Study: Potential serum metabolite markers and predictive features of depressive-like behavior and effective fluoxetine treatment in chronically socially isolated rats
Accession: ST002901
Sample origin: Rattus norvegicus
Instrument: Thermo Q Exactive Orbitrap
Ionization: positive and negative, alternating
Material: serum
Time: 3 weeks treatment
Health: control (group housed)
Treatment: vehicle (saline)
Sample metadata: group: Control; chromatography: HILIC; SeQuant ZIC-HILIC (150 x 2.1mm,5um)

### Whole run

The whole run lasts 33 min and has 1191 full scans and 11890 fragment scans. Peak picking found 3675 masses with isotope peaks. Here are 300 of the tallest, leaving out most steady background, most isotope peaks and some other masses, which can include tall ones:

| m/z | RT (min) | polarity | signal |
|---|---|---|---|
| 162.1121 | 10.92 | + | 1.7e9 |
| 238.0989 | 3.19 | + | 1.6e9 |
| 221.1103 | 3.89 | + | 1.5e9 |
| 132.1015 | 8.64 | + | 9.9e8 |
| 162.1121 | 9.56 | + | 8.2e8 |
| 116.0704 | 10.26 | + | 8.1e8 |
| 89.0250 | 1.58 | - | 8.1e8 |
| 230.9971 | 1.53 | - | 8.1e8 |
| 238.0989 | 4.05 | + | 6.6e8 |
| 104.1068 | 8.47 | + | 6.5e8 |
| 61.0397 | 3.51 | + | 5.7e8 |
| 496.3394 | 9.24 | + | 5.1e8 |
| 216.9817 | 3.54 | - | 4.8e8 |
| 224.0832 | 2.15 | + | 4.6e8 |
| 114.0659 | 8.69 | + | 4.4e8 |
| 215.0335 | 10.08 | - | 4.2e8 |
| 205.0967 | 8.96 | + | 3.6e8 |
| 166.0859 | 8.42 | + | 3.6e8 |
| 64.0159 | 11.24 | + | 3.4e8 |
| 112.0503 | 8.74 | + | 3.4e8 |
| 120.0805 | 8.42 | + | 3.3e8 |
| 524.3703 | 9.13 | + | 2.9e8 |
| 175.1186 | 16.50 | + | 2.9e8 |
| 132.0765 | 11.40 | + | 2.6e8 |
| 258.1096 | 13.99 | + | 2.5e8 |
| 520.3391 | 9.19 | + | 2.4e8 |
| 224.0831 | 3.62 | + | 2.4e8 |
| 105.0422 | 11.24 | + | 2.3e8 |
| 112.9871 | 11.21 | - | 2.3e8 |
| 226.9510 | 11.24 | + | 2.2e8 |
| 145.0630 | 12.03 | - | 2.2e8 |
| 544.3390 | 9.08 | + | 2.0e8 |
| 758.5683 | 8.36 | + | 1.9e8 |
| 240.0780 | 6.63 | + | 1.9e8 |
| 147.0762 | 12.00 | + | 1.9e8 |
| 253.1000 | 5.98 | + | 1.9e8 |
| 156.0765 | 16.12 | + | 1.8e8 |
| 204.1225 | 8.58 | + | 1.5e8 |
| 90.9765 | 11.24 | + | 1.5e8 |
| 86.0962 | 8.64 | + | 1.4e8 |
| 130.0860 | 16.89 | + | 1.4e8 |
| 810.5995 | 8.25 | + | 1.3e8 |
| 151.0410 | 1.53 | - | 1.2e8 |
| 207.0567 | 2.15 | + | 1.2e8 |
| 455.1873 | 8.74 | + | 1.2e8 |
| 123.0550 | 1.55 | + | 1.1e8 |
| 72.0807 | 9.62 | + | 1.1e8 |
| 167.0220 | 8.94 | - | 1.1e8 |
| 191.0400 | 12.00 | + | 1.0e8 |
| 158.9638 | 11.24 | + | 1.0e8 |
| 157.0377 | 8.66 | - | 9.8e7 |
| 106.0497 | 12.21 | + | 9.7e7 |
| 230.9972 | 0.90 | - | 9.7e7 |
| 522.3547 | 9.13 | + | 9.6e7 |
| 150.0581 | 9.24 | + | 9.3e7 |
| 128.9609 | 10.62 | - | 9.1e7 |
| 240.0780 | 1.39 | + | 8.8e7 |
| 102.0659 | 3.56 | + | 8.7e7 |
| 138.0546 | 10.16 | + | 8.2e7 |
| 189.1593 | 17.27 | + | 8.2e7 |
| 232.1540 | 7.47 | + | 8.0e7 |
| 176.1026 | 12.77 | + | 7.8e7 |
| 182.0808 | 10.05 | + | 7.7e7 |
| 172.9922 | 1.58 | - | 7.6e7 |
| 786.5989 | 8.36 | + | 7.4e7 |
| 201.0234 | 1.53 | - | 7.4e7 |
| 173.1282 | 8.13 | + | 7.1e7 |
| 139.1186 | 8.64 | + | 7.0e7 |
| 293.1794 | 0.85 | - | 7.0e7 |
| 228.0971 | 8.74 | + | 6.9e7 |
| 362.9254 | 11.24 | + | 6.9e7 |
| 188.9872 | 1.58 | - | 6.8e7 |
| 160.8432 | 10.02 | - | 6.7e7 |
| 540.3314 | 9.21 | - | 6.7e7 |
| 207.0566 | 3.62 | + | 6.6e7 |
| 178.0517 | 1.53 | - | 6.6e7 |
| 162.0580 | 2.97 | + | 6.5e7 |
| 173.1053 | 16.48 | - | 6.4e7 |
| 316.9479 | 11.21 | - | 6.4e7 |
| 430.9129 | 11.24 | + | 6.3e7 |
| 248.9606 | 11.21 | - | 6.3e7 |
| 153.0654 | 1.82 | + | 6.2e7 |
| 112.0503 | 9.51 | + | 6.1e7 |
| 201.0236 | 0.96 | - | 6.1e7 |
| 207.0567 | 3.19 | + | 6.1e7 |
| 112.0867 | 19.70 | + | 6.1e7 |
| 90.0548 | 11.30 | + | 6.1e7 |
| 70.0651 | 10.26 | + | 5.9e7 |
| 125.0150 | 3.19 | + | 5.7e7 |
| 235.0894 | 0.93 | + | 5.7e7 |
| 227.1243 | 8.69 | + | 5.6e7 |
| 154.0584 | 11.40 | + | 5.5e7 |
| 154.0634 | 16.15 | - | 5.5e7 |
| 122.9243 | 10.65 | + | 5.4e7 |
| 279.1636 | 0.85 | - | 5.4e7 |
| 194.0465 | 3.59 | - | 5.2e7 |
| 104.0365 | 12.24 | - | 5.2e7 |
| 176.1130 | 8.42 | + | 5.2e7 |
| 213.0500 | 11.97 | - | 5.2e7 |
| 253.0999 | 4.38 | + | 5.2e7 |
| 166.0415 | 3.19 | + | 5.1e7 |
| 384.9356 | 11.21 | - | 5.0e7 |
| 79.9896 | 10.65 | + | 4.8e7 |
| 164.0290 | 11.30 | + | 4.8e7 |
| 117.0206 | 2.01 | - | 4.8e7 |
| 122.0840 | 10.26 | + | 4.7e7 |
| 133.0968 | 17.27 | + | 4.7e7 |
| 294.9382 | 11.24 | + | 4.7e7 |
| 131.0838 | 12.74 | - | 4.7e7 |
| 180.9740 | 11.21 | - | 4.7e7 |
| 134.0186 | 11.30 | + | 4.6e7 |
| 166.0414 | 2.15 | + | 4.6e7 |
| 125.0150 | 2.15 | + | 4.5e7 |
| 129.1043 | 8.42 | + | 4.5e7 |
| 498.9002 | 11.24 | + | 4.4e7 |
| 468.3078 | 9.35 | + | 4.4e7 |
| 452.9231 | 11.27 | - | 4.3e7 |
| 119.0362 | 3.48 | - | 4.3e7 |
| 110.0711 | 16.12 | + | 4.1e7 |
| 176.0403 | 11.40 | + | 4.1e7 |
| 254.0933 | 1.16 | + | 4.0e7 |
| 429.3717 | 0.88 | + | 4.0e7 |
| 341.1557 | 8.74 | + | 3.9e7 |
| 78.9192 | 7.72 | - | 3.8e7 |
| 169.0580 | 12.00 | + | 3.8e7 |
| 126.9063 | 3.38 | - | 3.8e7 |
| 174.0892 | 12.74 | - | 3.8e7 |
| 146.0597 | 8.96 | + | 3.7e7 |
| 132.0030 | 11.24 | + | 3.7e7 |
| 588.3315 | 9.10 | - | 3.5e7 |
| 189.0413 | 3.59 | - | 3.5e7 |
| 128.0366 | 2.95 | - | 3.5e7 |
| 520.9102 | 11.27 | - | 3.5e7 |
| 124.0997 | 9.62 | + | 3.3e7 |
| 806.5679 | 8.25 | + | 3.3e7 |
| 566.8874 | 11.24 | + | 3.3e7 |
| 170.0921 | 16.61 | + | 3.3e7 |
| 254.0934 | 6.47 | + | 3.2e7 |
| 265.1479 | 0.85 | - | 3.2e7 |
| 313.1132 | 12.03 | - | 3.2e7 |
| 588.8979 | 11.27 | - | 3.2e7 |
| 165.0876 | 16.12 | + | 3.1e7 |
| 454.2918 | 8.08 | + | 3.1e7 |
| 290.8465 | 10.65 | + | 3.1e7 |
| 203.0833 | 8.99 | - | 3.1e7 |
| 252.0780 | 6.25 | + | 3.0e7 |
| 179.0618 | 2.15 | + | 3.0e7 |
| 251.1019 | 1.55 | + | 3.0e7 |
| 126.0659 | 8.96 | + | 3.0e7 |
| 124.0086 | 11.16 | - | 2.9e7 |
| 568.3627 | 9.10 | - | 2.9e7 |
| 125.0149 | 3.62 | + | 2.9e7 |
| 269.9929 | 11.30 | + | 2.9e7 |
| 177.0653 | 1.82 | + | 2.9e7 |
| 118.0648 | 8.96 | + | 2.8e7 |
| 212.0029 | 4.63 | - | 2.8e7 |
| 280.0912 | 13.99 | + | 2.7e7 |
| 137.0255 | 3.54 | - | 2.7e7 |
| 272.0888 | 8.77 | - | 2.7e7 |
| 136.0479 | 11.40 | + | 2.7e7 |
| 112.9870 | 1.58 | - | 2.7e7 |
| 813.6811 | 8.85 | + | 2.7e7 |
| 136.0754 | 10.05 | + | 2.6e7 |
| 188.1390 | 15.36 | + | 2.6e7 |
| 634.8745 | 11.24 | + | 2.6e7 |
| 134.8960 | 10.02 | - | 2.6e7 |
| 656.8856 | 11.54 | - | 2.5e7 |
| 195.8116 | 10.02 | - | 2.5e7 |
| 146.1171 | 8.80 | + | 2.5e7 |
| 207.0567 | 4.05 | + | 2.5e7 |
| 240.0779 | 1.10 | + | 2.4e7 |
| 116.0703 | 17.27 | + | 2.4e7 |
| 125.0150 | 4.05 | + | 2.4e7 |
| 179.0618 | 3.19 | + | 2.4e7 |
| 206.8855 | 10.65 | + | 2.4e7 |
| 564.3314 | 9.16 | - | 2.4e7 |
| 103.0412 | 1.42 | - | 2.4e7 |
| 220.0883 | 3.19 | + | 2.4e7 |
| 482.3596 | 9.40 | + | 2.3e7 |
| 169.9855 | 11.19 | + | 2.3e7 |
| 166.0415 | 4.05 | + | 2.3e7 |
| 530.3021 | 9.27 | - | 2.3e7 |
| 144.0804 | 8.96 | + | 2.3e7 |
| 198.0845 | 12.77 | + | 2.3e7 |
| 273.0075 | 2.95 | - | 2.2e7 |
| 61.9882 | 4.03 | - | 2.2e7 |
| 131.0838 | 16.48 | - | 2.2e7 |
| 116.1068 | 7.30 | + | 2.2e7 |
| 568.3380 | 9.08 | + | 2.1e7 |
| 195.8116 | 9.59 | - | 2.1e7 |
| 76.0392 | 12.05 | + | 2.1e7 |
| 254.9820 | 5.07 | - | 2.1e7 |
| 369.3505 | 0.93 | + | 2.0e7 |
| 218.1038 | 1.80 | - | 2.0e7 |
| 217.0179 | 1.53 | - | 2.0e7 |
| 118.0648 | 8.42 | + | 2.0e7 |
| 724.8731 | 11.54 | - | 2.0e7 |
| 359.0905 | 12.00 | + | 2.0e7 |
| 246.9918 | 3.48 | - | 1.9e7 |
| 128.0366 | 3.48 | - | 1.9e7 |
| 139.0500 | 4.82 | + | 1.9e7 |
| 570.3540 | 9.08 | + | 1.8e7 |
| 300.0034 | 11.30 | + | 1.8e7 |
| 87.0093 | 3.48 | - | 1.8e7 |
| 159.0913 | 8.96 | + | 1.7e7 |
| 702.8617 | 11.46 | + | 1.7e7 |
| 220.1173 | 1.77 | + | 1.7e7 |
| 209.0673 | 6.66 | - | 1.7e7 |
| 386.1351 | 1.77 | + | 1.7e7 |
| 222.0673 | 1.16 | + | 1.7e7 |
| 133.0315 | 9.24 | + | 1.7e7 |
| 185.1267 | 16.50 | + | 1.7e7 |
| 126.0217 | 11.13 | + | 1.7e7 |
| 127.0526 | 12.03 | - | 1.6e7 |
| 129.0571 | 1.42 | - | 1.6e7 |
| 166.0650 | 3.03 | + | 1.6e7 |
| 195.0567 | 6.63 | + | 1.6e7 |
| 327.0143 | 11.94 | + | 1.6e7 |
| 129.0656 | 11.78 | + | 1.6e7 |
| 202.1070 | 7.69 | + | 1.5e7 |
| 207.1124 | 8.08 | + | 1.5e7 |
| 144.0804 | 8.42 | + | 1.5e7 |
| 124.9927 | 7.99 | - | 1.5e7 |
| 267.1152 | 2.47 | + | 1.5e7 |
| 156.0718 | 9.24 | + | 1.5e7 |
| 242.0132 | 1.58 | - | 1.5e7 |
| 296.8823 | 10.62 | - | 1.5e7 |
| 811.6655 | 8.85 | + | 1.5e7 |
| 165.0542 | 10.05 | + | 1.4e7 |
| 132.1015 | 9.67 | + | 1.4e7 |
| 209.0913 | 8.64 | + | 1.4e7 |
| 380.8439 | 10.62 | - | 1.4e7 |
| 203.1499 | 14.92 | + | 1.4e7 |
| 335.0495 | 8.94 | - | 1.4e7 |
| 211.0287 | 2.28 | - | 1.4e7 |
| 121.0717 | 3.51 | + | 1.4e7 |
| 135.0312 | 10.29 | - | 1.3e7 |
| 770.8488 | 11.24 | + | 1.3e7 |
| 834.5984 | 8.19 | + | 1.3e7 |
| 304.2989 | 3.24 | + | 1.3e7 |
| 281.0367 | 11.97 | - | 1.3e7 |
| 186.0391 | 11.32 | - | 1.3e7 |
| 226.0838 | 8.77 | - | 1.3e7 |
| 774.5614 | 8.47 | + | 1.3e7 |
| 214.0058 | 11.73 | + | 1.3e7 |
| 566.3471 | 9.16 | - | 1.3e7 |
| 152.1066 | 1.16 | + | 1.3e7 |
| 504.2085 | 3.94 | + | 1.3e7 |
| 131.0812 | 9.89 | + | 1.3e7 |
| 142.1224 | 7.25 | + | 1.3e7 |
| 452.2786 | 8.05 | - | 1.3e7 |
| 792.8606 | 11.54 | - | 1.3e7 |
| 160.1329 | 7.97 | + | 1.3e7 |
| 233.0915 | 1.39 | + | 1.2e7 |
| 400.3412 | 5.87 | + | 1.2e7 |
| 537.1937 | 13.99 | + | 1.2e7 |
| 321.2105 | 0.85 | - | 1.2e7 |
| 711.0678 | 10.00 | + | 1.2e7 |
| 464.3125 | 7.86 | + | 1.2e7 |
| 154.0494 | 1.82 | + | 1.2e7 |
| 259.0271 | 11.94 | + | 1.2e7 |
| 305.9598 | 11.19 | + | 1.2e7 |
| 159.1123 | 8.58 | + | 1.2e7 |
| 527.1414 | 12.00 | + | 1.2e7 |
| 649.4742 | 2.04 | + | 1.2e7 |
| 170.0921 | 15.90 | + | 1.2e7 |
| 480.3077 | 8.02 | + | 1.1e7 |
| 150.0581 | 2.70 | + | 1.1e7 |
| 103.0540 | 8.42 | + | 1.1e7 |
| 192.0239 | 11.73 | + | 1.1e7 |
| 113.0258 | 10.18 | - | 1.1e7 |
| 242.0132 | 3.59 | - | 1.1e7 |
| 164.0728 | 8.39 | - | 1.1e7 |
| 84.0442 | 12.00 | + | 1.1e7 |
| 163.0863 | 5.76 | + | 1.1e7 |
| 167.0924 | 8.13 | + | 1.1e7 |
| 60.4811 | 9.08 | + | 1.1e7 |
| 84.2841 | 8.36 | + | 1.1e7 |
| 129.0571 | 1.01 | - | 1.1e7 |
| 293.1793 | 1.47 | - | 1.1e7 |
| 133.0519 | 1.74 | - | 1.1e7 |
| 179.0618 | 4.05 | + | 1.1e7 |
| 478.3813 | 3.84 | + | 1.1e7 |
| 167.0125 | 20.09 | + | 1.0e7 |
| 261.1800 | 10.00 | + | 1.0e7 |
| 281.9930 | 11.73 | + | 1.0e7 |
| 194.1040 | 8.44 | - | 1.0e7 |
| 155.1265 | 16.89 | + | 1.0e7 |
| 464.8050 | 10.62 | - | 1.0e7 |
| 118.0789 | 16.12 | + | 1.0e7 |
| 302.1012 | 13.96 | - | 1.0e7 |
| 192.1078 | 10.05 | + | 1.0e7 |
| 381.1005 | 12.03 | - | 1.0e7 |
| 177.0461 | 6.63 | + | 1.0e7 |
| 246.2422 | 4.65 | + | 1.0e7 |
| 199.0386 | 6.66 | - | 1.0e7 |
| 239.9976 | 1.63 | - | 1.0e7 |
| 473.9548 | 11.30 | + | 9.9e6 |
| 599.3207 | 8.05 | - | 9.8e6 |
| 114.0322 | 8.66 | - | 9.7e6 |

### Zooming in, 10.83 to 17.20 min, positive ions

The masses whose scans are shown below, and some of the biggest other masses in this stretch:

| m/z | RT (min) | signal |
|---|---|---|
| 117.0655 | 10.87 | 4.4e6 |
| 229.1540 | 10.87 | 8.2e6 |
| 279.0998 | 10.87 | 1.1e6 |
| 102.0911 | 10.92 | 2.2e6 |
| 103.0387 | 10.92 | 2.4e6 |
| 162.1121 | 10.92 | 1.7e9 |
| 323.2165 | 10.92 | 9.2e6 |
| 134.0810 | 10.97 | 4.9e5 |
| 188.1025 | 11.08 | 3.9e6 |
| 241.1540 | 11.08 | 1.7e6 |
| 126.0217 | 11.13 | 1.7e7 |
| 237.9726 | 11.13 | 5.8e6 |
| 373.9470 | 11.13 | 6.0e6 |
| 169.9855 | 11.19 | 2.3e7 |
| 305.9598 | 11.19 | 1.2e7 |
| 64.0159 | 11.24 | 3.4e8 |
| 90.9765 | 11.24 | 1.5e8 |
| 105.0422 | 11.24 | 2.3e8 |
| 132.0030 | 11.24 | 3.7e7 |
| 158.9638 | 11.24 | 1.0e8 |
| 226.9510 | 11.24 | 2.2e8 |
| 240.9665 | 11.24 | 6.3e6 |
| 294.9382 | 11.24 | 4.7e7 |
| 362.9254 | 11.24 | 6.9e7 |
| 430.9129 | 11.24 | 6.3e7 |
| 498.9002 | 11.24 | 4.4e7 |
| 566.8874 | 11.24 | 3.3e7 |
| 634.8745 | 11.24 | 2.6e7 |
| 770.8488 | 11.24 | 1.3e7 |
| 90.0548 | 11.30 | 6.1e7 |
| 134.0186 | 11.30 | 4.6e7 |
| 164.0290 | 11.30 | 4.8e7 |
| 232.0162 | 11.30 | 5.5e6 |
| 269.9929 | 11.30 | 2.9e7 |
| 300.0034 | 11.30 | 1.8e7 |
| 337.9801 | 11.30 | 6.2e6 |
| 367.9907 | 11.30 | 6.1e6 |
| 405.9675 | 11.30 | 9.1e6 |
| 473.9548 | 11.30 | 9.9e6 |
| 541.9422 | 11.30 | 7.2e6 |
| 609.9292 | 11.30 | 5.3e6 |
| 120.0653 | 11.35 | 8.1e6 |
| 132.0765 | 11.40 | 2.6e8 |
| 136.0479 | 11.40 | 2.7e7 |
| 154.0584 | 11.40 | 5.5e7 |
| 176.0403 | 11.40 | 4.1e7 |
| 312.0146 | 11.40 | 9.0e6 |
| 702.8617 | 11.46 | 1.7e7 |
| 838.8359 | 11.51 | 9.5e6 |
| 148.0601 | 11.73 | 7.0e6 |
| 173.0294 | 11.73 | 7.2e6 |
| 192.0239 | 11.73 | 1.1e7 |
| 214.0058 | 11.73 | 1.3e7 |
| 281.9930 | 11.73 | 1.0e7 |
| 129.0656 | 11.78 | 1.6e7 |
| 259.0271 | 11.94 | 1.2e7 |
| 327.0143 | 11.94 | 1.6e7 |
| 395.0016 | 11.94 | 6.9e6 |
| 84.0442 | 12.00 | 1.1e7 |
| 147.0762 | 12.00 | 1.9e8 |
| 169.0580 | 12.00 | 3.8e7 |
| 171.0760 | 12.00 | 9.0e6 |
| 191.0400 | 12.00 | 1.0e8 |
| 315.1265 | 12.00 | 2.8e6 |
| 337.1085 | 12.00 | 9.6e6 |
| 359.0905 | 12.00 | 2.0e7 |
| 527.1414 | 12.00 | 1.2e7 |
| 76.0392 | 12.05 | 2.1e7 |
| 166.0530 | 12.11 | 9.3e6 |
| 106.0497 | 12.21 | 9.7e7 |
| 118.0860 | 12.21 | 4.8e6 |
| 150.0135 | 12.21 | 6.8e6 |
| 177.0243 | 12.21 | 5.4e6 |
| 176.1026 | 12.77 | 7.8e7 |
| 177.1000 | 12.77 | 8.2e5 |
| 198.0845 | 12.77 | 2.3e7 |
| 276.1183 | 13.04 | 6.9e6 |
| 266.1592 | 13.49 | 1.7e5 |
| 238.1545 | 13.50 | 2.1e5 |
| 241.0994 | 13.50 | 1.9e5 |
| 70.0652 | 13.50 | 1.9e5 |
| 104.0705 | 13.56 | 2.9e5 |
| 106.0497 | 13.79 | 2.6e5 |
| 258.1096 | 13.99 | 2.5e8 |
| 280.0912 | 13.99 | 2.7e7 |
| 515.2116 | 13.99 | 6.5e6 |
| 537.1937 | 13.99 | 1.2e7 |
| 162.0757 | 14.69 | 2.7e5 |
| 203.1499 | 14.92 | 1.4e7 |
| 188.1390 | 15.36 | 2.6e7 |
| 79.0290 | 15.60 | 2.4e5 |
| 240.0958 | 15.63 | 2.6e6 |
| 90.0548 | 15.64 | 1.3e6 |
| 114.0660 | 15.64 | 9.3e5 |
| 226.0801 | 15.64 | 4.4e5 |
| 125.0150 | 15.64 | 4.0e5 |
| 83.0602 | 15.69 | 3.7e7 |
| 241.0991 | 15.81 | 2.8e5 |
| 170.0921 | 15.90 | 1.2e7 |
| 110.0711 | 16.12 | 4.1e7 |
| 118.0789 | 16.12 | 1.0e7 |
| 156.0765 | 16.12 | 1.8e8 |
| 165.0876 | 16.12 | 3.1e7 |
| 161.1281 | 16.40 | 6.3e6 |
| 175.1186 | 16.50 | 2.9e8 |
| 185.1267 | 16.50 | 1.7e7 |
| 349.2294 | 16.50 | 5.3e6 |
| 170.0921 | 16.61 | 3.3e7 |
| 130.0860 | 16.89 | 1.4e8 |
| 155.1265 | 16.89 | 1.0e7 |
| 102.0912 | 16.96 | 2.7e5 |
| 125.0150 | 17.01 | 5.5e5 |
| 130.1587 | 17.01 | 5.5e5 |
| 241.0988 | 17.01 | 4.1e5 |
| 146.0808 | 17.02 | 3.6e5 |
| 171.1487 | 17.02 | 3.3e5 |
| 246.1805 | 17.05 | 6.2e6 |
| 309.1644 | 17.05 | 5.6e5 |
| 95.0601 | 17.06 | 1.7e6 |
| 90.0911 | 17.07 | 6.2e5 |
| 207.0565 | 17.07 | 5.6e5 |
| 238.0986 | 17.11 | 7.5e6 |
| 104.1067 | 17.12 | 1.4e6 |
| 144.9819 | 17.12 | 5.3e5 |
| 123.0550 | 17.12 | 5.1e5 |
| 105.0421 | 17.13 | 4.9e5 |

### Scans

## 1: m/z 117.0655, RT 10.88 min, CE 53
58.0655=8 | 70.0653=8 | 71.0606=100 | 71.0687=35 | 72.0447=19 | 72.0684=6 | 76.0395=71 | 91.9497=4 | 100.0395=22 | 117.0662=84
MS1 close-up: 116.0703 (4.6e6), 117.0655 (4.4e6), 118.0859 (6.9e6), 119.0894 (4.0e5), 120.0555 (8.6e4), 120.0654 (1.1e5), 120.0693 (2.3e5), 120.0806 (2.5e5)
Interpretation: Composition C4H9N2O2+; not identified further. (p = 1.00). Likely class: Carboxylic acids and derivatives.
Peak assignments:
- 117.0662 C4H9N2O2+ (precursor)
- 100.0395 C4H6NO2+ loss of NH3
- 76.0395 C2H6NO2+ loss of C2H3N
- 72.0447 C3H6NO+ loss of CH3NO
- 71.0606 C3H7N2+ loss of CH2O2
- 58.0655 C3H8N+ loss of CHNO2

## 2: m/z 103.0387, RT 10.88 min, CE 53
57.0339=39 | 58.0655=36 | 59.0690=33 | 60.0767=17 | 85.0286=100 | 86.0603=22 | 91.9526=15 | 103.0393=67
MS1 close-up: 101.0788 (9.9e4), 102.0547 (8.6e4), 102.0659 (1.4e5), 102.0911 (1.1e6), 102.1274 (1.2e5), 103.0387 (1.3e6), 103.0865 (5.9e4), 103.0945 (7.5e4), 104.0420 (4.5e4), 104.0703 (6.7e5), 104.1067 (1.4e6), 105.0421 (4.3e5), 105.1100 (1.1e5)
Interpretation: Composition C4H7O3+; not identified further. Possibly formed in the source. (p = 1.00).
Peak assignments:
- 103.0393 C4H7O3+ (precursor)
- 85.0286 C4H5O2+ loss of H2O
- 57.0339 C3H5O+ loss of CH2O2

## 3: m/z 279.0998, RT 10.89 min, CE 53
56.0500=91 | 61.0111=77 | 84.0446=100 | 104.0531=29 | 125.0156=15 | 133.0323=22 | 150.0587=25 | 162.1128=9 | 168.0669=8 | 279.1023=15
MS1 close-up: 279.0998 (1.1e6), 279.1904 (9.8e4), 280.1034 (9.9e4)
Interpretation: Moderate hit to gamma-Glutamylmethionine, CSCCC(NC(=O)CCC(N)C(=O)O)C(=O)O; C10H18N2O5S as [M+H]+. The formula is firmer than the structure. Belongs to Carboxylic acids and derivatives.
Peak assignments:
- 279.1023 C10H19N2O5S+ (precursor)
- 150.0587 C5H12NO2S+ loss of C5H7NO3
- 133.0323 C5H9O2S+ loss of C5H10N2O3
- 104.0531 C4H10NS+ loss of C6H9NO5
- 84.0446 C4H6NO+ loss of C6H13NO4S
- 61.0111 C2H5S+
- 56.0500 C3H6N+

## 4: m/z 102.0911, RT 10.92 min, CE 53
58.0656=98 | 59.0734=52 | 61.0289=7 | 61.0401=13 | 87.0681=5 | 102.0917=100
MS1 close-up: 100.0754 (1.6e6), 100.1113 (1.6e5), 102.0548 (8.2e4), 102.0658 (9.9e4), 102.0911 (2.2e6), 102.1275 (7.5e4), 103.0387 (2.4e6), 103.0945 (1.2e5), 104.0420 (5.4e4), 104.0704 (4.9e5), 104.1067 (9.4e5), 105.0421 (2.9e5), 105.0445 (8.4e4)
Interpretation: Composition C5H12NO+; not identified further. Possibly formed in the source. (p = 1.00).
Peak assignments:
- 102.0917 C5H12NO+ (precursor)
- 58.0656 C3H8N+ loss of C2H4O

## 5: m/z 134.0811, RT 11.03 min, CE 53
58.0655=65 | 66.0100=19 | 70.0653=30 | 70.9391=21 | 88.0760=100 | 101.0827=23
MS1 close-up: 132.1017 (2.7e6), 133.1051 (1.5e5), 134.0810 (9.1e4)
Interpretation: C5H12NO3+; most likely C5H11NO3 as [M+H]+. No structure assigned. (p = 0.89).
Peak assignments:
- 88.0760 C4H10NO+ loss of CH2O2
- 70.0653 C4H8N+ loss of CH2O2 + H2O
- 66.0100 C4H2O+•
- 58.0655 C3H8N+ loss of C2H4O3
Candidates for C5H11NO3 [M+H]+, with the chance of each:
- 3-(dimethylamino)-2-hydroxypropanoic acid, CN(C)CC(O)C(=O)O, p=0.07
- O-methyl-threonine, COC(C)C(N)C(=O)O, p=0.06
- 2-(hydroxymethylamino)butanoic acid, CCC(NCO)C(=O)O, p=0.05
- other, p=0.82

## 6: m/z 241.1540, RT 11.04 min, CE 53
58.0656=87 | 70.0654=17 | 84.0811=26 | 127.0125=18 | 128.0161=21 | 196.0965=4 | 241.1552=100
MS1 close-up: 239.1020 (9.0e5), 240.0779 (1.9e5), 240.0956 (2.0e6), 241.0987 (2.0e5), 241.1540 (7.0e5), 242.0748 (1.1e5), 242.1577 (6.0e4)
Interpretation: Composition C12H21N2O3+; not identified further. (p = 1.00). Likely class: Carboxylic acids and derivatives.
Peak assignments:
- 241.1552 C12H21N2O3+ (precursor)
- 196.0965 C10H14NO3+ loss of C2H7N
- 84.0811 C5H10N+ loss of C7H11NO3
- 70.0654 C4H8N+ loss of C8H13NO3
- 58.0656 C3H8N+ loss of C9H13NO3

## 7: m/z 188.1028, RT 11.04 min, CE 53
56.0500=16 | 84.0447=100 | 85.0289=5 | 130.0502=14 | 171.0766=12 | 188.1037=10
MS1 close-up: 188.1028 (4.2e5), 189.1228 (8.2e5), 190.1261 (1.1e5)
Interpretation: C7H14N3O3+; most likely C7H13N3O3 as [M+H]+. No structure assigned. (p = 0.97). Likely class: Carboxylic acids and derivatives.
Peak assignments:
- 188.1037 C7H14N3O3+ (precursor)
- 171.0766 C7H11N2O3+ loss of NH3
- 130.0502 C5H8NO3+ loss of C2H6N2
- 85.0289 C4H5O2+ loss of C3H9N3O
- 84.0447 C4H6NO+ loss of C3H8N2O2
- 56.0500 C3H6N+ loss of C4H8N2O3
Candidates for C7H13N3O3 [M+H]+, with the chance of each:
- CC(=N)NC(=O)CCC(N)C(=O)O (in silico), p=0.16
- 5-amino-2-(1-aminoethylideneamino)-5-oxopentanoic acid, CC(N)=NC(CCC(N)=O)C(=O)O, p=0.06
- N-acetyl-2-aminopentanediamide, CC(=O)NC(=O)C(N)CCC(N)=O, p=0.05
- CC(=O)NC(CCC(=N)N)C(=O)O (in silico), p=0.04
- other, p=0.69

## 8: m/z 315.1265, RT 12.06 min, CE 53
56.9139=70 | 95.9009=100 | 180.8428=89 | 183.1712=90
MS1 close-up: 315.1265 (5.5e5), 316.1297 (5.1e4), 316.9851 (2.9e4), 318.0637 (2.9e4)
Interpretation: Composition C10H20N4NaO6+; not identified further. Another ion of the same compound would help confirm this. Some main peaks are unassigned, so the spectrum may be mixed.

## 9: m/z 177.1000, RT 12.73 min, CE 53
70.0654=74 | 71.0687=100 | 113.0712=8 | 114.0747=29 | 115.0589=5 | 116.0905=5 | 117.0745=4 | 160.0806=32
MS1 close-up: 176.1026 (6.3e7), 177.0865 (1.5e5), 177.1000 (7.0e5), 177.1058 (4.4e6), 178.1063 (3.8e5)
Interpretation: No confident formula. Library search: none. The spectrum may be mixed.

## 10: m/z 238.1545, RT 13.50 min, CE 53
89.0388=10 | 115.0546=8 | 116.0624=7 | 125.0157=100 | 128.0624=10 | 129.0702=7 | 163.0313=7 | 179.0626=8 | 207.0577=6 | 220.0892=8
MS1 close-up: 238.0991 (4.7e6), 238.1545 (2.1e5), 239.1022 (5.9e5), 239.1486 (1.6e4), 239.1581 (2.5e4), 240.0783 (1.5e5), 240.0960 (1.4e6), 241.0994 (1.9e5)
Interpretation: No confident formula. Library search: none. The spectrum may be mixed.

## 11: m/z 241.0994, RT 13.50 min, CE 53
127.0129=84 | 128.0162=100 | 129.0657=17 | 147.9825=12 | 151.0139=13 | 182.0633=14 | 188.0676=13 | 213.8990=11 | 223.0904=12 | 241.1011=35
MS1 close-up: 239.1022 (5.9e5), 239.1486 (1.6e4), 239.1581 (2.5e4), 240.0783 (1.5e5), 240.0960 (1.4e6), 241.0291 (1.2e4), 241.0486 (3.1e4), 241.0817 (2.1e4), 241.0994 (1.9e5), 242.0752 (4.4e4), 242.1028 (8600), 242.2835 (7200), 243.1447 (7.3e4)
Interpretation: Precursor loses H2O to 223.0904. No confident formula. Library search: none.

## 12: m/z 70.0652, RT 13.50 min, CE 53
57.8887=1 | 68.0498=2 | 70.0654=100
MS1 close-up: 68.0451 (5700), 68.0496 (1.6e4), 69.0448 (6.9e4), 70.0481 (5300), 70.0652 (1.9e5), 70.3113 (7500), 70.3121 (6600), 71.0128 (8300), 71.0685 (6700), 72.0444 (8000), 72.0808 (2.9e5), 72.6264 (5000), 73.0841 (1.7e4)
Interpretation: Composition C4H8N+; not identified further. Possibly formed in the source.

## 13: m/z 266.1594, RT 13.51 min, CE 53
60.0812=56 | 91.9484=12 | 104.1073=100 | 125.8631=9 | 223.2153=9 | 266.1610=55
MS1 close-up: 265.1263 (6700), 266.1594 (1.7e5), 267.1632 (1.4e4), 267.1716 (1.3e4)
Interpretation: [M]+ of C11H24NO6; a weak lead is C[N+](C)(C)CCOC1OC(CO)C(O)C(O)C1O or something close to it. (p = 0.51). Likely class: Organooxygen compounds.
Peak assignments:
- 266.1610 C11H24NO6+ (precursor)
- 104.1073 C5H14NO+ loss of C6H10O5
- 60.0812 C3H10N+
Candidates for C11H24NO6 [M]+, with the chance of each:
- C[N+](C)(C)CCOC1OC(CO)C(O)C(O)C1O, p=0.45
- C[N+](C)(C)CCOCC1OC(O)C(O)C(O)C1O, p=0.05
- other, p=0.50

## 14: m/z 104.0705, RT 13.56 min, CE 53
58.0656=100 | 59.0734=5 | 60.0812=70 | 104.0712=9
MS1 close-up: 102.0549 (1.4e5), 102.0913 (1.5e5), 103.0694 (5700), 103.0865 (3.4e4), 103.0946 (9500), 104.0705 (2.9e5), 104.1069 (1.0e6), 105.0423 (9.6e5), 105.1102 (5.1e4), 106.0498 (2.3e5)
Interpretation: C4H10NO2+; most likely C4H9NO2 as [M+H]+. No structure assigned. (p = 0.73) The spectrum may be mixed.
Peak assignments:
- 104.0712 C4H10NO2+ (precursor)
- 60.0812 C3H10N+ loss of CO2
- 58.0656 C3H8N+ loss of CH2O2

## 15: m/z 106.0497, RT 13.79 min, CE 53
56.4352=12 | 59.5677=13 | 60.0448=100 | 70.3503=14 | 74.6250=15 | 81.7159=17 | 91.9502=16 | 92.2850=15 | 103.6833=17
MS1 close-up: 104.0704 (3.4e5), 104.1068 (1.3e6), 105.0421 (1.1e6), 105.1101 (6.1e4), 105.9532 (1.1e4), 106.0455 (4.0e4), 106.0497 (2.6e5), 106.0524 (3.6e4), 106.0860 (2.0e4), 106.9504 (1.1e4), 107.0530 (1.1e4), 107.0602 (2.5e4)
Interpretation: Composition C3H8NO3+; not identified further. A better scan would help confirm this. Some main peaks are unassigned, so the spectrum may be mixed.

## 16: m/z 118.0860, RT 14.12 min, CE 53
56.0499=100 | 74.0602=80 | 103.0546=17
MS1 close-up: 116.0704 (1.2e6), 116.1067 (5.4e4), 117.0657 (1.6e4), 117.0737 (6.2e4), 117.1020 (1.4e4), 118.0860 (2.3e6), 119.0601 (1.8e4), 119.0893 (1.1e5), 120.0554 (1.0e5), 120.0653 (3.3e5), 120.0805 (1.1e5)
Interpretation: Composition C5H12NO2+; not identified further. Possibly formed in the source. (p = 0.99).
Peak assignments:
- 74.0602 C3H8NO+ loss of C2H4O
- 56.0499 C3H6N+ loss of C2H6O2

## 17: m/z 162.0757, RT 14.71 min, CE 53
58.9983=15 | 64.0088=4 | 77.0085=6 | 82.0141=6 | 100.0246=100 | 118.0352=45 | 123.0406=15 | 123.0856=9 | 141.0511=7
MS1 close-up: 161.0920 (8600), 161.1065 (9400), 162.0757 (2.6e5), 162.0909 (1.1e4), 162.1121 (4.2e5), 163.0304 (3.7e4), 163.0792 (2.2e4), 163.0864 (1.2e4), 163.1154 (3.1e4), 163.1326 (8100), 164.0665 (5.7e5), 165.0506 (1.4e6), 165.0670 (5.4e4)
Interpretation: Composition C6H12NO4+; not identified further. A better scan would help confirm this. Some main peaks are unassigned, so the spectrum may be mixed. The spectrum may be mixed.

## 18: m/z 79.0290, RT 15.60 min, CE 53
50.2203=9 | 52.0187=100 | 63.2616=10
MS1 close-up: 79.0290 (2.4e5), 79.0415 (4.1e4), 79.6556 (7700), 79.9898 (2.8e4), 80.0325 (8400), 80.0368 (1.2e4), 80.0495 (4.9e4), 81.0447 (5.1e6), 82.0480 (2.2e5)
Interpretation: C4H3N2+; most likely C4H2N2 as [M+H]+. No structure assigned. A better scan would help confirm this. (p = 0.89).
Peak assignments:
- 52.0187 C3H2N+ loss of HCN

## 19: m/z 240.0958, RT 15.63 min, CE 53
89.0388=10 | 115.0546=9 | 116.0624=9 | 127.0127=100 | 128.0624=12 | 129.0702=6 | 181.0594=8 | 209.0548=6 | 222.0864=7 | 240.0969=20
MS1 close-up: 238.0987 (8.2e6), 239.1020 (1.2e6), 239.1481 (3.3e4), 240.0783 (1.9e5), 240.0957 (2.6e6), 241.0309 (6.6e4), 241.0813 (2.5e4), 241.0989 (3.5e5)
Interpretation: Composition C13H17ClNO+; not identified further. What was isolated is the M+2 isotope of that ion.

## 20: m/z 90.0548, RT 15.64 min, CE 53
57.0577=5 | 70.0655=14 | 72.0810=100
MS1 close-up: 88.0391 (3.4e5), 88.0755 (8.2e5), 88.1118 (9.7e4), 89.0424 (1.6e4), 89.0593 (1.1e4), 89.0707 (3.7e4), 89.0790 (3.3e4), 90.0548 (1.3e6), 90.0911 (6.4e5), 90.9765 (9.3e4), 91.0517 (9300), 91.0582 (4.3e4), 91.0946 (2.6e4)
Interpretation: Best ion formula, uncertain: C3H8NO2+. Some main peaks are unassigned, so the spectrum may be mixed.

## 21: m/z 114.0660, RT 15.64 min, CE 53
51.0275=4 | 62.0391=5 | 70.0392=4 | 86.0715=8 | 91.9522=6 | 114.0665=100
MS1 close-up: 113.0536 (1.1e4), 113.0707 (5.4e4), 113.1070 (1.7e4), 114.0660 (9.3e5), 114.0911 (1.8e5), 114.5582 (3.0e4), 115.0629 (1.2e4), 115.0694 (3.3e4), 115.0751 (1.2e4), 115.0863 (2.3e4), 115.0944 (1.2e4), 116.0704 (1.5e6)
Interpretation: C4H8N3O+; most likely C4H7N3O as [M+H]+. No structure assigned.

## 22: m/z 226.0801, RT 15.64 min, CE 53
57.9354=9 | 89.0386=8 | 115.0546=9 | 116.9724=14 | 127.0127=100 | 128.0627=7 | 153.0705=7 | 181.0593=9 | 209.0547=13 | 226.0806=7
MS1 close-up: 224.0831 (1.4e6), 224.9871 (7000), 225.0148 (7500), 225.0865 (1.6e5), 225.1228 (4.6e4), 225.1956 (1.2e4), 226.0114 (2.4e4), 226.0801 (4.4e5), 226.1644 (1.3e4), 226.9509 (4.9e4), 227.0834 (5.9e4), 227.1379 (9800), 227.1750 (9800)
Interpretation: Composition C12H15ClNO+; not identified further. What was isolated is the M+2 isotope of that ion.

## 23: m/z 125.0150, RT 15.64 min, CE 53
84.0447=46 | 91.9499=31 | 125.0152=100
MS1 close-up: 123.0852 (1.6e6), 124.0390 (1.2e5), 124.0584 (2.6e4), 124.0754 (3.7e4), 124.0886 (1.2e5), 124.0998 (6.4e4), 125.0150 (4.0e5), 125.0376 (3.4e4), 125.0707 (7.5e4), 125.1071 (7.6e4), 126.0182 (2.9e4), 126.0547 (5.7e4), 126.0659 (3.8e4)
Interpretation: Best ion formula, uncertain: C7H6Cl+. A better scan would help confirm this.

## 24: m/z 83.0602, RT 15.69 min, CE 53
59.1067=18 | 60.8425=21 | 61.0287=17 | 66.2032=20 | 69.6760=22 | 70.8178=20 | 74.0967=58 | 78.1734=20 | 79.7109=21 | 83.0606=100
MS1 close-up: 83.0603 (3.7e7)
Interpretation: C4H7N2+; most likely C4H6N2 as [M+H]+. No structure assigned. Some main peaks are unassigned, so the spectrum may be mixed.

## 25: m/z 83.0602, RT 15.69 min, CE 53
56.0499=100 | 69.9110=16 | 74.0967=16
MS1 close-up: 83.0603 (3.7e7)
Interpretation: C4H7N2+; most likely C4H6N2 as [M+H]+. No structure assigned. (p = 0.77).
Peak assignments:
- 56.0499 C3H6N+ loss of HCN
Candidates for C4H6N2 [M+H]+, with the chance of each:
- Fomepizole, Cc1cn[nH]c1, p=0.37
- 1-Methylimidazole, Cn1ccnc1, p=0.12
- 4-methylimidazole, Cc1cnc[nH]1, p=0.05
- other, p=0.46

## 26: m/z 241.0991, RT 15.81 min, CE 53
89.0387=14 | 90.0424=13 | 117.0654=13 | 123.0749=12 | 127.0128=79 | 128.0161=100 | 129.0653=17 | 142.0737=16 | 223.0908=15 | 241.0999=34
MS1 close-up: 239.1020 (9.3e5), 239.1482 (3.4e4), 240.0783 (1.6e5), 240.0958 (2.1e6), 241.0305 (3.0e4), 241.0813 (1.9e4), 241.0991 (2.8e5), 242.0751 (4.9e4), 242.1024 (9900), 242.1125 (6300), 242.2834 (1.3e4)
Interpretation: Precursor loses H2O to 223.0908. No confident formula. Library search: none.

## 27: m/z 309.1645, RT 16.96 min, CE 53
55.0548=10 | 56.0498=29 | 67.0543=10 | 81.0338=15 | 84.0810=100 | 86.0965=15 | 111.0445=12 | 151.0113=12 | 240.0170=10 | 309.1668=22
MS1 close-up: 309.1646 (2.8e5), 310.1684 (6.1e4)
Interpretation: Composition C12H25N2O7+; not identified further. A better scan would help confirm this. (p = 0.92).
Peak assignments:
- 309.1668 C12H25N2O7+ (precursor)
- 111.0445 C6H7O2+
- 86.0965 C5H12N+
- 84.0810 C5H10N+
- 81.0338 C5H5O+
- 67.0543 C5H7+
- 56.0498 C3H6N+
- 55.0548 C4H7+

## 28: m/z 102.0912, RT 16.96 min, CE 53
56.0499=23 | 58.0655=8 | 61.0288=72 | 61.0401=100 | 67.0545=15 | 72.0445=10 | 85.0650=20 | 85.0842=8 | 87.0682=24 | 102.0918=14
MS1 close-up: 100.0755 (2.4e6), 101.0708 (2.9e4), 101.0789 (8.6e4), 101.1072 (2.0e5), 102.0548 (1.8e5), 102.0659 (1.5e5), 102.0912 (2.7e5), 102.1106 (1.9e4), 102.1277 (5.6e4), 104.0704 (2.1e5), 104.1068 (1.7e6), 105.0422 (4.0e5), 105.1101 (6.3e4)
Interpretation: Composition C5H12NO+; not identified further. Some main peaks are unassigned, so the spectrum may be mixed. The spectrum may be mixed.

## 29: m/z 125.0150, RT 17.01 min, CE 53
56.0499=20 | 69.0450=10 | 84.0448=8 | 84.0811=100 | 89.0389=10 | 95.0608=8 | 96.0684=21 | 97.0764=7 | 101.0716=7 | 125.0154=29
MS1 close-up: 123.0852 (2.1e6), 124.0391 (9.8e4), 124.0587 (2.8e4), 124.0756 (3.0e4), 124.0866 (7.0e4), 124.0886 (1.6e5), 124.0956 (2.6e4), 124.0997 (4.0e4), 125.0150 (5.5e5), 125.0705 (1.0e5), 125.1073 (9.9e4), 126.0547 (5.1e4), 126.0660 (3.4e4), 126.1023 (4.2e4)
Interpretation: Precursor loses HCl to 89.0389. No confident formula. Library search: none.

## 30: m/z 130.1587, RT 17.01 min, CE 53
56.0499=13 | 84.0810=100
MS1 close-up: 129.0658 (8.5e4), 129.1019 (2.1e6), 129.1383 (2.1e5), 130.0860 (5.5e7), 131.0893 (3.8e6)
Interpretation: Best ion formula, uncertain: C8H20N+. Some main peaks are unassigned, so the spectrum may be mixed. The spectrum may be mixed.

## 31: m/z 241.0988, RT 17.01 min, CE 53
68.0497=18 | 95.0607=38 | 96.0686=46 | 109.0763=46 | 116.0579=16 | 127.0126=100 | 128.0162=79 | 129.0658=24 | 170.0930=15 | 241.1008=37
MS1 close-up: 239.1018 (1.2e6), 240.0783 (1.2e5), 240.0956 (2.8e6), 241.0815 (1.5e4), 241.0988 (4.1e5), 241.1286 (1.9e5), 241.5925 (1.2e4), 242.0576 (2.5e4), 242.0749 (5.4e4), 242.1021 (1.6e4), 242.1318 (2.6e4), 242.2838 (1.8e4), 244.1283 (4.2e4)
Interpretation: No confident formula. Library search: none.

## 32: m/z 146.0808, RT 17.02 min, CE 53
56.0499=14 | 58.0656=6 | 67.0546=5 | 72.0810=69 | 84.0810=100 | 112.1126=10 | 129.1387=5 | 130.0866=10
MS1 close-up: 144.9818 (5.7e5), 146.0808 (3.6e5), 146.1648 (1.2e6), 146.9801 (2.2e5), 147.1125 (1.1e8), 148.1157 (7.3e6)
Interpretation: Composition C6H12NO3+; not identified further. (p = 0.99). Likely class: Carboxylic acids and derivatives. Possibly formed in the source.
Peak assignments:
- 84.0810 C5H10N+ loss of CH2O3
- 72.0810 C4H10N+ loss of C2H2O3
- 67.0546 C5H7+ loss of CH5NO3
- 58.0656 C3H8N+ loss of C3H4O3
- 56.0499 C3H6N+ loss of C3H6O3

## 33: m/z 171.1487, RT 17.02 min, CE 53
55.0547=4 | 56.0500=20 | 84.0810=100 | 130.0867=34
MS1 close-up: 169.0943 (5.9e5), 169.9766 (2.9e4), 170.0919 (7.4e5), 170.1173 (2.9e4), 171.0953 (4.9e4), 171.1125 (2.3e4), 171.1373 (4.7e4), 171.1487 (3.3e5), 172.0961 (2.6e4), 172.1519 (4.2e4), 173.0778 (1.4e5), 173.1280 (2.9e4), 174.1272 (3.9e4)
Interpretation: C9H19N2O+; most likely C9H18N2O as [M+H]+. No structure assigned. (p = 0.71).
Peak assignments:
- 84.0810 C5H10N+ loss of C4H9NO
- 56.0500 C3H6N+ loss of C6H13NO
- 55.0547 C4H7+ loss of C5H12N2O
Candidates for C9H18N2O [M+H]+, with the chance of each:
- 3-Cyclohexyl-1,1-dimethylurea, CN(C)C(=O)NC1CCCCC1, p=0.22
- other, p=0.78

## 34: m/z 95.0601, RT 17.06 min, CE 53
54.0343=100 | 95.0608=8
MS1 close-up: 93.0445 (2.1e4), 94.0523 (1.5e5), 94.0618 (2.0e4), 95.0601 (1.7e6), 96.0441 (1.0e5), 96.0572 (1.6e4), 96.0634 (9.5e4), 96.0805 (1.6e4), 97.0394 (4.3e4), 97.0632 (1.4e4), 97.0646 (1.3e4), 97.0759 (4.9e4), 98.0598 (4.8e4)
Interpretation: Composition C5H7N2+; not identified further. (p = 1.00).
Peak assignments:
- 95.0608 C5H7N2+ (precursor)
- 54.0343 C3H4N+ loss of C2H3N

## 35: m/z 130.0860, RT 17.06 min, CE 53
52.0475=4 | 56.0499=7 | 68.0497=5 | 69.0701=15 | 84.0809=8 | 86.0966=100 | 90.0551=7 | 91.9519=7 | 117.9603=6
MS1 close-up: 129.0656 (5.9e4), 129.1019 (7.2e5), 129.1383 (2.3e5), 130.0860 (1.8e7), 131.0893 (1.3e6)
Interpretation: Composition C6H12NO2+; not identified further. Possibly formed in the source. (p = 1.00).
Peak assignments:
- 90.0551 C3H8NO2+ loss of C3H4
- 86.0966 C5H12N+ loss of CO2
- 84.0809 C5H10N+ loss of CH2O2
- 69.0701 C5H9+ loss of CH3NO2
- 68.0497 C4H6N+ loss of C2H6O2
- 56.0499 C3H6N+ loss of C3H6O2

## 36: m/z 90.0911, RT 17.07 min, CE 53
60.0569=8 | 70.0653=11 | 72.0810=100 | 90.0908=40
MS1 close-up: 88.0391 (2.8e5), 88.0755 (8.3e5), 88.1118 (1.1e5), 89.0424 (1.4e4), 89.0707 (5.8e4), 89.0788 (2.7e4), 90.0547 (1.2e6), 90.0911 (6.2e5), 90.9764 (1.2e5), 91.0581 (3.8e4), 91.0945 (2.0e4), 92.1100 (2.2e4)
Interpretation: [M+H]+ of C4H11NO; best candidate, uncertain: Dimethylethanolamine, CN(C)CCO. (p = 0.57) Likely class: Organonitrogen compounds. The spectrum may be mixed.
Peak assignments:
- 90.0908 C4H12NO+ (precursor)
- 72.0810 C4H10N+ loss of H2O
Candidates for C4H11NO [M+H]+, with the chance of each:
- Dimethylethanolamine, CN(C)CCO, p=0.57
- other, p=0.43

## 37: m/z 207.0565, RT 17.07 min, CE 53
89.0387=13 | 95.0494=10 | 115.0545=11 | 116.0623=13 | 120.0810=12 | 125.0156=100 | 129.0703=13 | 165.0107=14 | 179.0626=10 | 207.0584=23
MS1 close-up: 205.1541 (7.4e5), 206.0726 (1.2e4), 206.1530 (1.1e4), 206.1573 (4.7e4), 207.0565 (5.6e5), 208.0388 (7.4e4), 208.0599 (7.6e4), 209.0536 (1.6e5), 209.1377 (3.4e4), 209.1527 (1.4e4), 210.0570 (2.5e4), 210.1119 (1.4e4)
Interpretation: Precursor loses C3H6 to 165.0107. Ranked ion formulas (unconfirmed): C12H12ClO+ 0.86; C11H12O2P+ 0.13. Assuming C12H12ClO+: fragment formulas: 179.0626 C11H12Cl+, 165.0107 C9H6ClO+, 129.0703 C10H9+, 125.0156 C7H6Cl+, 115.0545 C9H7+, 95.0494 C6H7O+, 89.0387 C7H5+. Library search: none.

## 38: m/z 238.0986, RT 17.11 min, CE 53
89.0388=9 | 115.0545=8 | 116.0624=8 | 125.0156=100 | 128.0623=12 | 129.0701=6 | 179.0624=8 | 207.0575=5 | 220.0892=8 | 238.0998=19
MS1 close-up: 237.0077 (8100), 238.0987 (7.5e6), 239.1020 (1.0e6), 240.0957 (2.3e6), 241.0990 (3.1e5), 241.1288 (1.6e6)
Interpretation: Ketamine, C13H16ClNO, [M+H]+, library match (level 2). SMILES CNC1(c2ccccc2Cl)CCCCC1=O. Compound class: Benzenoids > Benzene and substituted derivatives.
Peak assignments:
- 238.0998 C13H17ClNO+ (precursor)
- 129.0701 C10H9+ loss of C3H8ClNO
- 128.0623 C10H8+•
- 125.0156 C7H6Cl+ chlorobenzyl
- 115.0545 C9H7+ loss of C4H10ClNO
- 89.0388 C7H5+ loss of C6H12ClNO

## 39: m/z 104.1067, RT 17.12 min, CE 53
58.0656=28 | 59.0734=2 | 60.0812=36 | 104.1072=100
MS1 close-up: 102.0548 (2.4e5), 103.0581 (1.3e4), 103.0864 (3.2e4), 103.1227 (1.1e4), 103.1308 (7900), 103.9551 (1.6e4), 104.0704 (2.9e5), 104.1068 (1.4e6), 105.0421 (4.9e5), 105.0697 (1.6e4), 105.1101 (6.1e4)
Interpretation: [M]+ of C5H14NO; best candidate, uncertain: Choline, C[N+](C)(C)CCO. (p = 0.59). Likely class: Organonitrogen compounds.
Peak assignments:
- 104.1072 C5H14NO+ (precursor)
- 60.0812 C3H10N+ loss of C2H4O
- 58.0656 C3H8N+ loss of C2H6O
Candidates for C5H14NO [M]+, with the chance of each:
- Choline, C[N+](C)(C)CCO, p=0.59
- other, p=0.41

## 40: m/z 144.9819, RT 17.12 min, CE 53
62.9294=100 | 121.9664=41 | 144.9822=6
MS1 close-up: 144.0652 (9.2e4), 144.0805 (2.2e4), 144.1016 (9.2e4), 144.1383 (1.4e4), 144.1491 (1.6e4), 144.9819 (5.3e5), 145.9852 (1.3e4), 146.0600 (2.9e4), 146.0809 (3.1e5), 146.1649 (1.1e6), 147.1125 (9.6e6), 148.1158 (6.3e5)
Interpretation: Likely inorganic or metal-containing ion. (p = 0.65)

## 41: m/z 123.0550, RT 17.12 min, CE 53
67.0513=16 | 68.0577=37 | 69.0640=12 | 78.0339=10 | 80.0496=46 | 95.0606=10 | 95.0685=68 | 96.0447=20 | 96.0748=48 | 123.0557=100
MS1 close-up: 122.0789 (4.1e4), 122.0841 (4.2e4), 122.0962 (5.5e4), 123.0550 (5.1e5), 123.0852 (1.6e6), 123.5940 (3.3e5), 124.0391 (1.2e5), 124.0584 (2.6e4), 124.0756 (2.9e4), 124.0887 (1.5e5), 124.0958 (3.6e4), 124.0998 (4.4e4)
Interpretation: Composition C6H7N2O+; not identified further. The spectrum may be mixed.

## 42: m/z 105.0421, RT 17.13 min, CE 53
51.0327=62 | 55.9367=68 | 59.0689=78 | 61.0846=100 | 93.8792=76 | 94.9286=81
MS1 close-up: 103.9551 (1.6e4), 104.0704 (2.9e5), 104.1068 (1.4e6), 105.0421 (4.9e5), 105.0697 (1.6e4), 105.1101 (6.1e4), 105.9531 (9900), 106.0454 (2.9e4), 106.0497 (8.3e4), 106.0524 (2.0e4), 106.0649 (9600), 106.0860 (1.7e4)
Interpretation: Best ion formula, uncertain: C4H6N2Na+. Another ion of the same compound would help confirm this. Some main peaks are unassigned, so the spectrum may be mixed.

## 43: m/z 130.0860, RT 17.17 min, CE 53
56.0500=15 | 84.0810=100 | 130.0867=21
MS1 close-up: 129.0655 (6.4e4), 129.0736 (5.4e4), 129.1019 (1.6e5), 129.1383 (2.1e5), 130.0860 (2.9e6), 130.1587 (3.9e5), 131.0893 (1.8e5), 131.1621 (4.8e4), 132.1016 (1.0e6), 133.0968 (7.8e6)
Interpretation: Composition C6H12NO2+; not identified further. (p = 1.00). Likely class: Carboxylic acids and derivatives. Possibly formed in the source.
Peak assignments:
- 130.0867 C6H12NO2+ (precursor)
- 84.0810 C5H10N+ loss of CH2O2
- 56.0500 C3H6N+ loss of C3H6O2

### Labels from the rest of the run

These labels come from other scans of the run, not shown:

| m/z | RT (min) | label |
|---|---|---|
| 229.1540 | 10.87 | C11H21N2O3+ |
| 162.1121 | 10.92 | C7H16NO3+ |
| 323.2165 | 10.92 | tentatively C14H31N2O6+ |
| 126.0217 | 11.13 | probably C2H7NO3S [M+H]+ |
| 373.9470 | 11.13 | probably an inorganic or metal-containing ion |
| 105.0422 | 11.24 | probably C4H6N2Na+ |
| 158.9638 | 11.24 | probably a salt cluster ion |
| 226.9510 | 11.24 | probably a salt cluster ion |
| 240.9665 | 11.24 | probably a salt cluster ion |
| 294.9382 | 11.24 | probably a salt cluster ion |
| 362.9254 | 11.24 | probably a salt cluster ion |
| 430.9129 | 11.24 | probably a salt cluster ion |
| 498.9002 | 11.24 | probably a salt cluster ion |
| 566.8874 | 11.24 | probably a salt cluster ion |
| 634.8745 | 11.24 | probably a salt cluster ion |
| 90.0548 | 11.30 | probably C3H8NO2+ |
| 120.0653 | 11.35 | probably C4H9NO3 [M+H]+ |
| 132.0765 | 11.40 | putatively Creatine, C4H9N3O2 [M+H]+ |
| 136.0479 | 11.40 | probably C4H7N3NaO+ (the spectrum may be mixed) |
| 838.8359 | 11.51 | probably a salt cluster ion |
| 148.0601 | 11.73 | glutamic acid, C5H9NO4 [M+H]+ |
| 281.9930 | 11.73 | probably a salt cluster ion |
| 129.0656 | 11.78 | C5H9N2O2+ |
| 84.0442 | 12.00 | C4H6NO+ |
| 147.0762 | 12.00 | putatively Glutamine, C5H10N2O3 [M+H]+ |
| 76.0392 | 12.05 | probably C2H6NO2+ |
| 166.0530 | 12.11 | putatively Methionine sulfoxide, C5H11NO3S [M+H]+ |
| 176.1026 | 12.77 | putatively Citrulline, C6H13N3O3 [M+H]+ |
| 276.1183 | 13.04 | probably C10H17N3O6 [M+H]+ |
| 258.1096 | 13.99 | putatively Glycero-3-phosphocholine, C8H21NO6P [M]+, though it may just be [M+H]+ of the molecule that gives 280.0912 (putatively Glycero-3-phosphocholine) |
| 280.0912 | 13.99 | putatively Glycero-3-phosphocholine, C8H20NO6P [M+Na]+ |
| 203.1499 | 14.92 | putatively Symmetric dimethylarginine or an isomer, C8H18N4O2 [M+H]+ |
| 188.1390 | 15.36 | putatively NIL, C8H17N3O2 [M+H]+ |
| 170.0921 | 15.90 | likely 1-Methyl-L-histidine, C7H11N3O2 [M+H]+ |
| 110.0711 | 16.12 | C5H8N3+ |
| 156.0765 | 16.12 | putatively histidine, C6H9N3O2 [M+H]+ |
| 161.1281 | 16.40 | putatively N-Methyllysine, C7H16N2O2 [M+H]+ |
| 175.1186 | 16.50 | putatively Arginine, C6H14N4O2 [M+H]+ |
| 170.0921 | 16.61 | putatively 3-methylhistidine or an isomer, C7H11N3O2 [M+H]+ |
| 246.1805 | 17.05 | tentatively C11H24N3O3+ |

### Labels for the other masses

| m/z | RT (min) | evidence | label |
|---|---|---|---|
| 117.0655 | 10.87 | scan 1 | C4H9N2O2+ |
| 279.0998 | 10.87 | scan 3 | tentatively gamma-Glutamylmethionine or an isomer, C10H18N2O5S [M+H]+ |
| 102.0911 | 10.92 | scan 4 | C5H12NO+ |
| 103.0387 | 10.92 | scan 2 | C4H7O3+ |
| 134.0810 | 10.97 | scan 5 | probably C5H11NO3 [M+H]+ |
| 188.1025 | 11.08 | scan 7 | probably C7H13N3O3 [M+H]+ |
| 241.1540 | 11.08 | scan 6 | C12H21N2O3+ |
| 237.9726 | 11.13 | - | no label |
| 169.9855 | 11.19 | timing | probably [M+2Na-H]+ of the molecule that gives 126.0217 (C2H7NO3S) |
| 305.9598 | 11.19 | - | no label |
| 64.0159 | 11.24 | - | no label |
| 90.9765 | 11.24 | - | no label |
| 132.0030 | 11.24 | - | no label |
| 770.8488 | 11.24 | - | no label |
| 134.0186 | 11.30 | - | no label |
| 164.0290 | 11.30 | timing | probably [M+2Na-H]+ of the molecule that gives 120.0653 (C4H9NO3) |
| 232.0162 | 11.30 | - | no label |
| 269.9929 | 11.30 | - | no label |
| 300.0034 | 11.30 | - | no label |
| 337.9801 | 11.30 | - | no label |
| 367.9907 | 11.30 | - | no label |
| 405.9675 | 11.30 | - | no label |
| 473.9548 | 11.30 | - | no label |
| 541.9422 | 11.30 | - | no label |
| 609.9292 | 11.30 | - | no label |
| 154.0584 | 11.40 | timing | probably [M+Na]+ of the molecule that gives 132.0765 (putatively Creatine) |
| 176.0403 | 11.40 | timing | probably [M+2Na-H]+ of the molecule that gives 132.0765 (putatively Creatine) |
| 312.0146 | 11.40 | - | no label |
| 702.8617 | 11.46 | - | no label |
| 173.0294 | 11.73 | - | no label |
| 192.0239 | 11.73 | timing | probably [M+2Na-H]+ of the molecule that gives 148.0601 (glutamic acid) |
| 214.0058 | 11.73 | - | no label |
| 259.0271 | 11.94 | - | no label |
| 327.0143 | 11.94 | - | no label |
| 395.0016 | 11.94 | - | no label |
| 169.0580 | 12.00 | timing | probably [M+Na]+ of the molecule that gives 147.0762 (putatively Glutamine) |
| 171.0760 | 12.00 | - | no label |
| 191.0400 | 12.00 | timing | probably [M+2Na-H]+ of the molecule that gives 147.0762 (putatively Glutamine) |
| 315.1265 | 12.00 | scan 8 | probably C10H20N4NaO6+ (the spectrum may be mixed) |
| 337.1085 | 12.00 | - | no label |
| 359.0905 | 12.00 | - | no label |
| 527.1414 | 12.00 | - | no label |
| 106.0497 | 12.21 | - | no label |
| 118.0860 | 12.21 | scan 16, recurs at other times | C5H12NO2+ (perhaps background, or a peak's tail) |
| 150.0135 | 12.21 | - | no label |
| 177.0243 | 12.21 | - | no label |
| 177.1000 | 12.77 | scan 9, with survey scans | probably an isotope peak of 176.1026 |
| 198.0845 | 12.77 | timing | probably [M+Na]+ of the molecule that gives 176.1026 (putatively Citrulline) |
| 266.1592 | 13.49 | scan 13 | tentatively C[N+](C)(C)CCOC1OC(CO)C(O)C(O)C1O or an isomer, C11H24NO6 [M]+ |
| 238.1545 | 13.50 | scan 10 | no label |
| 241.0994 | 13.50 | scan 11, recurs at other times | no label (perhaps background, or a peak's tail) |
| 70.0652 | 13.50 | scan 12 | probably C4H8N+ |
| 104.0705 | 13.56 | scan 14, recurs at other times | probably C4H9NO2 [M+H]+ (the spectrum may be mixed) (perhaps background, or a peak's tail) |
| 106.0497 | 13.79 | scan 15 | probably C3H8NO3+ (the spectrum may be mixed) |
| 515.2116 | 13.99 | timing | probably [2M+H]+ of the molecule that gives 280.0912 (putatively Glycero-3-phosphocholine) |
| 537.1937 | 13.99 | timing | probably [2M+Na]+ of the molecule that gives 280.0912 (putatively Glycero-3-phosphocholine) |
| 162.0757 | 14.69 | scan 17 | probably C6H12NO4+ (the spectrum may be mixed) |
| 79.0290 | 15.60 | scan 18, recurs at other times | probably C4H2N2 [M+H]+ (perhaps background, or a peak's tail) |
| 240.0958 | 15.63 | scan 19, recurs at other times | perhaps an isotope peak of C13H17ClNO+ (perhaps background, or a peak's tail) |
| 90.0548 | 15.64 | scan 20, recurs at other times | tentatively C3H8NO2+ (the spectrum may be mixed) (perhaps background, or a peak's tail) |
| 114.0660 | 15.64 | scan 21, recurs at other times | probably C4H7N3O [M+H]+ (perhaps background, or a peak's tail) |
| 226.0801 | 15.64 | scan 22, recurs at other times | perhaps an isotope peak of C12H15ClNO+ (perhaps background, or a peak's tail) |
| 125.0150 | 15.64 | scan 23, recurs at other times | tentatively C7H6Cl+ (perhaps background, or a peak's tail) |
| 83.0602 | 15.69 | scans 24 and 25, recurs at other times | probably C4H6N2 [M+H]+ (the spectrum may be mixed) (perhaps background, or a peak's tail) |
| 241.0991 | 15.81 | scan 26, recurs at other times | no label (perhaps background, or a peak's tail) |
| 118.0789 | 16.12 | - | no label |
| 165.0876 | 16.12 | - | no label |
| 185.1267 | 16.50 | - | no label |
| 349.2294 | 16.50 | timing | probably [2M+H]+ of the molecule that gives 175.1186 (putatively Arginine) |
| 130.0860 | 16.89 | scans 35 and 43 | C6H12NO2+ |
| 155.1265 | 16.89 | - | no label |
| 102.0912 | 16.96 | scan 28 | probably C5H12NO+ (the spectrum may be mixed) |
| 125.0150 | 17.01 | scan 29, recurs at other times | no label (perhaps background, or a peak's tail) |
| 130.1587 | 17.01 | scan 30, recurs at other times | tentatively C8H20N+ (the spectrum may be mixed) (perhaps background, or a peak's tail) |
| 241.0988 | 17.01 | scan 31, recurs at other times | no label (perhaps background, or a peak's tail) |
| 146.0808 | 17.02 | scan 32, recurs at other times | C6H12NO3+ (perhaps background, or a peak's tail) |
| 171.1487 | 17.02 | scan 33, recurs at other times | probably C9H18N2O [M+H]+ (perhaps background, or a peak's tail) |
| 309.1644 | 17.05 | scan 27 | probably C12H25N2O7+ |
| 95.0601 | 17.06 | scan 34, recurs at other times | C5H7N2+ (perhaps background, or a peak's tail) |
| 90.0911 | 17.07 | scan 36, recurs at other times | tentatively Dimethylethanolamine, C4H11NO [M+H]+ (the spectrum may be mixed) (perhaps background, or a peak's tail) |
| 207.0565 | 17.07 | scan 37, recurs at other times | no label (perhaps background, or a peak's tail) |
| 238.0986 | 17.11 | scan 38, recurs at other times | putatively Ketamine, C13H16ClNO [M+H]+ (perhaps background, or a peak's tail) |
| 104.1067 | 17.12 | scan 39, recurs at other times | tentatively Choline, C5H14NO [M]+ (perhaps background, or a peak's tail) |
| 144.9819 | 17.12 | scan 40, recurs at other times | probably an inorganic or metal-containing ion (perhaps background, or a peak's tail) |
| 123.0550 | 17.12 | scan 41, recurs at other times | probably C6H7N2O+ (the spectrum may be mixed) (perhaps background, or a peak's tail) |
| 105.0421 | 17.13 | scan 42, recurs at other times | tentatively C4H6N2Na+ (the spectrum may be mixed) (perhaps background, or a peak's tail) |

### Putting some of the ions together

- At 11.13 min, 2 masses probably come from one molecule, C2H7NO3S: 126.0217 [M+H]+ and 169.9855 [M+2Na-H]+.
- At 11.35 min, 2 masses probably come from one molecule, C4H9NO3: 120.0653 [M+H]+ and 164.0290 [M+2Na-H]+.
- At 11.40 min, 3 masses probably come from one molecule, putatively Creatine (C4H9N3O2): 132.0765 [M+H]+, 154.0584 [M+Na]+ and 176.0403 [M+2Na-H]+.
- At 11.73 min, 2 masses probably come from one molecule, glutamic acid (C5H9NO4): 148.0601 [M+H]+ and 192.0239 [M+2Na-H]+.
- At 12.00 min, 3 masses probably come from one molecule, putatively Glutamine (C5H10N2O3): 147.0762 [M+H]+, 169.0580 [M+Na]+ and 191.0400 [M+2Na-H]+.
- At 12.77 min, 2 masses probably come from one molecule, putatively Citrulline (C6H13N3O3): 176.1026 [M+H]+ and 198.0845 [M+Na]+.
- At 13.99 min, 3 masses probably come from one molecule, putatively Glycero-3-phosphocholine (C8H20NO6P): 280.0912 [M+Na]+, 515.2116 [2M+H]+ and 537.1937 [2M+Na]+.
- At 16.50 min, 2 masses probably come from one molecule, putatively Arginine (C6H14N4O2): 175.1186 [M+H]+ and 349.2294 [2M+H]+.